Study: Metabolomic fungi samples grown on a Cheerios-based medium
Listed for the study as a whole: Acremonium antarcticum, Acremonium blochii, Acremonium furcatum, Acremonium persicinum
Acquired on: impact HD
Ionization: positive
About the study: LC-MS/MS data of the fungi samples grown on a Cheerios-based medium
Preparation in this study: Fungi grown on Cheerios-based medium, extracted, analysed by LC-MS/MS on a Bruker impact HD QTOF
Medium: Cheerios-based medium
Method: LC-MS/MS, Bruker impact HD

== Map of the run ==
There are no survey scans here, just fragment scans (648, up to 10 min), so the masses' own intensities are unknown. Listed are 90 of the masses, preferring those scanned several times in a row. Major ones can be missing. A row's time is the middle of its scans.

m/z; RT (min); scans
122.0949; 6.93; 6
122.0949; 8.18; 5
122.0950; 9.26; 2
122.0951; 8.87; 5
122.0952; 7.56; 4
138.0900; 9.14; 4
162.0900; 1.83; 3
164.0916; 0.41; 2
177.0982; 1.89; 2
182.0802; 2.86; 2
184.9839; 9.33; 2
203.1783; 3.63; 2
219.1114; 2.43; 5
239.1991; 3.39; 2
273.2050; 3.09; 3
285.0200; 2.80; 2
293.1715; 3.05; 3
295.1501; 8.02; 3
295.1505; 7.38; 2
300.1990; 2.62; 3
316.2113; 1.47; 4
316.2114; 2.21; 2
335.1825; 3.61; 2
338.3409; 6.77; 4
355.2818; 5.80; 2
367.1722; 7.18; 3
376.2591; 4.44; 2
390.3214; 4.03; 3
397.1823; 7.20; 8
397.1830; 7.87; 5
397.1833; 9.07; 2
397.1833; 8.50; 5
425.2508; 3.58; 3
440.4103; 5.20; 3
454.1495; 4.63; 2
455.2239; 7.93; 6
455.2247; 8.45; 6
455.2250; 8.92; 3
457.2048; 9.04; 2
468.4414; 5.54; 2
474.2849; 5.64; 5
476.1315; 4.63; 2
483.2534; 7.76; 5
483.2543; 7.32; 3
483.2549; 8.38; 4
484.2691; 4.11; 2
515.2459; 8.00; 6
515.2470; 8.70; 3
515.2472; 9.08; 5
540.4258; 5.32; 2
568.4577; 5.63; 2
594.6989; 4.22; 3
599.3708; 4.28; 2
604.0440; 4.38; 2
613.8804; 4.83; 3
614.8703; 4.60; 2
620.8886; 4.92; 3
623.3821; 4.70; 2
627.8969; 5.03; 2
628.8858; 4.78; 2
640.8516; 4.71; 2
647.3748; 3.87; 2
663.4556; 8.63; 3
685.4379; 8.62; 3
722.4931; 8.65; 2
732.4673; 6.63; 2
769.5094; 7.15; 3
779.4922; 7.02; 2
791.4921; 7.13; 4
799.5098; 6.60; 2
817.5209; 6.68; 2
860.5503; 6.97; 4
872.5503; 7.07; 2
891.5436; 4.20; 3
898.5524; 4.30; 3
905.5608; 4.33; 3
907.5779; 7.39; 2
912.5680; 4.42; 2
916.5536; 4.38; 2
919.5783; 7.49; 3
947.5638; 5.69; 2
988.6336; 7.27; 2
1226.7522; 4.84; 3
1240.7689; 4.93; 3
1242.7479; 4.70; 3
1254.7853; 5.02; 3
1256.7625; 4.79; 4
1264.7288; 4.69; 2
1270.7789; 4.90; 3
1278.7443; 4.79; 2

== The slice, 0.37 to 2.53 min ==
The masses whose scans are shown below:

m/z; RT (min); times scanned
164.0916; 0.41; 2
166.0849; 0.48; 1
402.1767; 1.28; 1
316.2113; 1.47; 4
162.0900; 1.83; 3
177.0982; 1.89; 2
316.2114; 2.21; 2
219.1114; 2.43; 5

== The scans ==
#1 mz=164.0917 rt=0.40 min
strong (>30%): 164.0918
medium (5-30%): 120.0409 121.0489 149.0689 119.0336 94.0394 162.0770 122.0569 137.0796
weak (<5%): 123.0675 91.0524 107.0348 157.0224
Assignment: Assigned ions: 121.0489 C5H5N4+, 94.0394 C4H4N3+. Formula C7H9N5, ion [M+H]+. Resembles 6-dimethylaminopurine (CN(C)c1ncnc2nc[nH]c12) but not peak for peak; possibly an isomer.

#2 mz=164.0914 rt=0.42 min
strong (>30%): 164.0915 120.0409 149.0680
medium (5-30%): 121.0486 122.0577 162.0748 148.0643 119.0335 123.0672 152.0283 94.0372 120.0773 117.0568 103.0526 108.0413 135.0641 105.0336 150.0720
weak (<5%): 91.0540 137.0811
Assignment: C7H9N5, [M+H]+: 6-dimethylaminopurine or an isomer (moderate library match). N(C)(C)c1ncnc2nc[nH]c12

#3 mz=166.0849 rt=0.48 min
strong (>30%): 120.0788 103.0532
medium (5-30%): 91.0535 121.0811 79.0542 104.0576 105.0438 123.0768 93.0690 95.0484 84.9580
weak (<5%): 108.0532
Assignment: C9H11NO2, seen as [M+H]+. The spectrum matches Phenylalanine, NC(Cc1ccccc1)C(=O)O (MSI level 2).

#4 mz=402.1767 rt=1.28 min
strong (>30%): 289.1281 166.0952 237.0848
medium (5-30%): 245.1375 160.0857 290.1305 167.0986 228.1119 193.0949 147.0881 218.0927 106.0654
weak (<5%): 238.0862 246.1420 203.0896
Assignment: Not annotated.

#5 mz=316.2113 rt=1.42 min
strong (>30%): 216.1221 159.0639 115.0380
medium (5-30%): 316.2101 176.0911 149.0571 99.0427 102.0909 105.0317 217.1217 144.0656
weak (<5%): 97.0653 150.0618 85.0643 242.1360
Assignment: Tentatively COC(=O)CCC(=O)OCCN1C(C)(C)CC(O)CC1(C)C (C16H29NO5, [M+H]+). Confidence 0.52.
Structure candidates for C16H29NO5 [M+H]+, most likely first:
- COC(=O)CCC(=O)OCCN1C(C)(C)CC(O)CC1(C)C: 0.52
- C=C(CC(=O)OC)OOCCN1C(C)(C)CC(O)CC1(C)C: 0.06
- COC(=O)CCC(=O)OCCN1C(C)(C)CCC(O)C1(C)C: 0.03
- not listed: 0.39

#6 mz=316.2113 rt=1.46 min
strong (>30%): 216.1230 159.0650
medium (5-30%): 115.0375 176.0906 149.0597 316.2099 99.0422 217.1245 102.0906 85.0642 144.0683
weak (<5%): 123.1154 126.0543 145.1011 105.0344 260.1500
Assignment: Tentatively COC(=O)CCC(=O)OCCN1C(C)(C)CC(O)CC1(C)C (C16H29NO5, [M+H]+). Confidence 0.53.
Structure candidates for C16H29NO5 [M+H]+, most likely first:
- COC(=O)CCC(=O)OCCN1C(C)(C)CC(O)CC1(C)C: 0.53
- C=C(CC(=O)OC)OOCCN1C(C)(C)CC(O)CC1(C)C: 0.06
- COC(=O)CCC(=O)OCCN1C(C)(C)CCC(O)C1(C)C: 0.03
- not listed: 0.38

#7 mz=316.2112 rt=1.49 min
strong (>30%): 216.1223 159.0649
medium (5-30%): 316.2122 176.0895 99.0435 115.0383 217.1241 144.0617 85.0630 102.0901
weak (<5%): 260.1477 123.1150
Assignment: Fragments: 216.1223 C10H18NO4+, 176.0895 C7H14NO4+, 159.0649 C7H11O4+. Tentatively COC(=O)CCC(=O)OCCN1C(C)(C)CC(O)CC1(C)C (C16H29NO5, [M+H]+). Confidence 0.54.
Structure candidates for C16H29NO5 [M+H]+, most likely first:
- COC(=O)CCC(=O)OCCN1C(C)(C)CC(O)CC1(C)C: 0.54
- C=C(CC(=O)OC)OOCCN1C(C)(C)CC(O)CC1(C)C: 0.06
- COC(=O)CCC(=O)OCCN1C(C)(C)CCC(O)C1(C)C: 0.03
- not listed: 0.37

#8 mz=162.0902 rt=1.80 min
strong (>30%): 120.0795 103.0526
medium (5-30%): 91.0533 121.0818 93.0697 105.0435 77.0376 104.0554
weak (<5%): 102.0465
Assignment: Ion C10H12NO+, likely [M+H]+ of C10H11NO; structure open. Confidence 0.72.

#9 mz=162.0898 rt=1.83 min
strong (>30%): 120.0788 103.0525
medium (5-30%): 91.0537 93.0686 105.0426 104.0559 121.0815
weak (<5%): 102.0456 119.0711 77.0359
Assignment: Ion C10H12NO+, likely [M+H]+ of C10H11NO; structure open. Confidence 0.72.

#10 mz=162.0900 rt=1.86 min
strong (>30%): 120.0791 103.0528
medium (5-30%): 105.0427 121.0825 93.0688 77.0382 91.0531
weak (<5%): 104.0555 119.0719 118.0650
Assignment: Peaks explained: 120.0791 C8H10N+, 103.0528 C8H7+. Ion C10H12NO+, likely [M+H]+ of C10H11NO; structure open. Confidence 0.72.

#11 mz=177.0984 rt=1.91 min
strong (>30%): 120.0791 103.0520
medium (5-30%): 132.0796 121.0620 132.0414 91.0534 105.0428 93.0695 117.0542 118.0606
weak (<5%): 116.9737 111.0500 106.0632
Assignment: Mass differences fit C2H7N to 132.0414. Small ions: 93.0695 C7H9+.

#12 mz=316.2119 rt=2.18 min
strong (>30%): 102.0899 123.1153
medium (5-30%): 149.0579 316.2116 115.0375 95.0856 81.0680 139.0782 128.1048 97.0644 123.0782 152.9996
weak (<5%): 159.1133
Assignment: Ion C16H30NO5+, likely [M+H]+ of C16H29NO5; structure open. Confidence 0.87. Class: Fatty Acyls.
Structure candidates for C16H29NO5 [M+H]+, most likely first:
- COC(=O)CCC(=O)OCCN1C(C)(C)CC(O)CC1(C)C: 0.21
- COC(=O)CCC(=O)OC1CC(C)(C)N(CCO)C(C)(C)C1 (in silico): 0.06
- not listed: 0.73

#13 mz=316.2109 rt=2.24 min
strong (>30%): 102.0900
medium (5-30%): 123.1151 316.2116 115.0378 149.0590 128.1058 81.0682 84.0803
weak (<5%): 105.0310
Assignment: Ion C16H30NO5+, likely [M+H]+ of C16H29NO5; structure open. Confidence 0.90.
Structure candidates for C16H29NO5 [M+H]+, most likely first:
- COC(=O)CCC(=O)OCCN1C(C)(C)CC(O)CC1(C)C: 0.11
- CC1(C)CC(OC(=O)CCCC(=O)O)CC(C)(C)N1CCO (in silico): 0.03
- COC(=O)CCC(=O)OC1CC(C)(C)N(CCO)C(C)(C)C1 (in silico): 0.03
- not listed: 0.83

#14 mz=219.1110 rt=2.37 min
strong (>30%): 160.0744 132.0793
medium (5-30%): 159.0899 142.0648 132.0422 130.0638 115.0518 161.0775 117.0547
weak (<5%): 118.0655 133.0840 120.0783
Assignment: Ion C12H15N2O2+, likely [M+H]+ of C12H14N2O2; structure open. Confidence 0.95.
Structure candidates for C12H14N2O2 [M+H]+, most likely first:
- 1-acetyl-1,2,3,3a,8,8ahexahydropyrrolo[2,3-b]indol-3a-ol, CC(=O)N1CCC2(O)c3ccccc3NC12: 0.08
- N-[2-(2-oxo-1,3-dihydroindol-3-yl)ethyl]acetamide, CC(=O)NCCC1C(=O)Nc2ccccc21: 0.06
- N-Acetylserotonin, CC(=O)NCCc1c[nH]c2ccc(O)cc12: 0.03
- not listed: 0.83

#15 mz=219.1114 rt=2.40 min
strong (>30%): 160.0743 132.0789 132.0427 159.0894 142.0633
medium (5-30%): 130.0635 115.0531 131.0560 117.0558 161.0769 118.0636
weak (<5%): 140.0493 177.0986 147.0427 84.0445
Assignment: Fragments: 160.0743 C10H10NO+, 132.0789 C9H10N+. Ion C12H15N2O2+, likely [M+H]+ of C12H14N2O2; structure open. Confidence 0.95. Class: Indoles and derivatives.
Structure candidates for C12H14N2O2 [M+H]+, most likely first:
- 1-acetyl-1,2,3,3a,8,8ahexahydropyrrolo[2,3-b]indol-3a-ol, CC(=O)N1CCC2(O)c3ccccc3NC12: 0.08
- N-[2-(2-oxo-1,3-dihydroindol-3-yl)ethyl]acetamide, CC(=O)NCCC1C(=O)Nc2ccccc21: 0.06
- N-Acetylserotonin, CC(=O)NCCc1c[nH]c2ccc(O)cc12: 0.03
- not listed: 0.83

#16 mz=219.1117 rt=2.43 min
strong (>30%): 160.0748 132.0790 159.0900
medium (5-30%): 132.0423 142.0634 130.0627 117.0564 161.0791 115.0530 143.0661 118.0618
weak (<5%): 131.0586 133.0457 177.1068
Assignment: Assigned ions: 160.0748 C10H10NO+, 159.0900 C10H11N2+, 132.0790 C9H10N+. Ion C12H15N2O2+, likely [M+H]+ of C12H14N2O2; structure open. Confidence 0.95.
Structure candidates for C12H14N2O2 [M+H]+, most likely first:
- 1-acetyl-1,2,3,3a,8,8ahexahydropyrrolo[2,3-b]indol-3a-ol, CC(=O)N1CCC2(O)c3ccccc3NC12: 0.08
- N-[2-(2-oxo-1,3-dihydroindol-3-yl)ethyl]acetamide, CC(=O)NCCC1C(=O)Nc2ccccc21: 0.06
- N-Acetylserotonin, CC(=O)NCCc1c[nH]c2ccc(O)cc12: 0.03
- not listed: 0.83

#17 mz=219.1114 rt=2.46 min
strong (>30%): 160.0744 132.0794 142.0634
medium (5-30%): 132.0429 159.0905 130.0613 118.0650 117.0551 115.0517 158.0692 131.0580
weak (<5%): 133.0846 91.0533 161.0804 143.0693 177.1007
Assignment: Ion C12H15N2O2+, likely [M+H]+ of C12H14N2O2; structure open. Confidence 0.95.
Structure candidates for C12H14N2O2 [M+H]+, most likely first:
- 1-acetyl-1,2,3,3a,8,8ahexahydropyrrolo[2,3-b]indol-3a-ol, CC(=O)N1CCC2(O)c3ccccc3NC12: 0.08
- N-[2-(2-oxo-1,3-dihydroindol-3-yl)ethyl]acetamide, CC(=O)NCCC1C(=O)Nc2ccccc21: 0.06
- N-Acetylserotonin, CC(=O)NCCc1c[nH]c2ccc(O)cc12: 0.03
- not listed: 0.83

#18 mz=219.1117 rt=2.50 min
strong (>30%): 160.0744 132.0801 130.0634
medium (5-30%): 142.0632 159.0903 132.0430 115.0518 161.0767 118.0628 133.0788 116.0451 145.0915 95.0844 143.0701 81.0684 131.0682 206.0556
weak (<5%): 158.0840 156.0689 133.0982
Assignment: Assigned product ions: 160.0744 C10H10NO+, 132.0801 C9H10N+, 130.0634 C9H8N+. Ion C12H15N2O2+, likely [M+H]+ of C12H14N2O2; structure open. Confidence 0.93. Class: Indoles and derivatives.
Structure candidates for C12H14N2O2 [M+H]+, most likely first:
- 1-acetyl-1,2,3,3a,8,8ahexahydropyrrolo[2,3-b]indol-3a-ol, CC(=O)N1CCC2(O)c3ccccc3NC12: 0.08
- N-[2-(2-oxo-1,3-dihydroindol-3-yl)ethyl]acetamide, CC(=O)NCCC1C(=O)Nc2ccccc21: 0.06
- N-Acetylserotonin, CC(=O)NCCc1c[nH]c2ccc(O)cc12: 0.03
- not listed: 0.83

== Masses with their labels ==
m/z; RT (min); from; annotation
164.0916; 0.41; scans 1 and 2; tentatively 6-dimethylaminopurine or an isomer, C7H9N5 [M+H]+
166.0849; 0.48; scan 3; putatively Phenylalanine, C9H11NO2 [M+H]+
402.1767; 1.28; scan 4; not assigned
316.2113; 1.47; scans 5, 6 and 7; tentatively COC(=O)CCC(=O)OCCN1C(C)(C)CC(O)CC1(C)C, C16H29NO5 [M+H]+, usually a lab contaminant
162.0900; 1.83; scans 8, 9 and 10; probably C10H11NO [M+H]+
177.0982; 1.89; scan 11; not assigned
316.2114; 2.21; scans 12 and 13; probably C16H29NO5 [M+H]+
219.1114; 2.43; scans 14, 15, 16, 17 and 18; probably C12H14N2O2 [M+H]+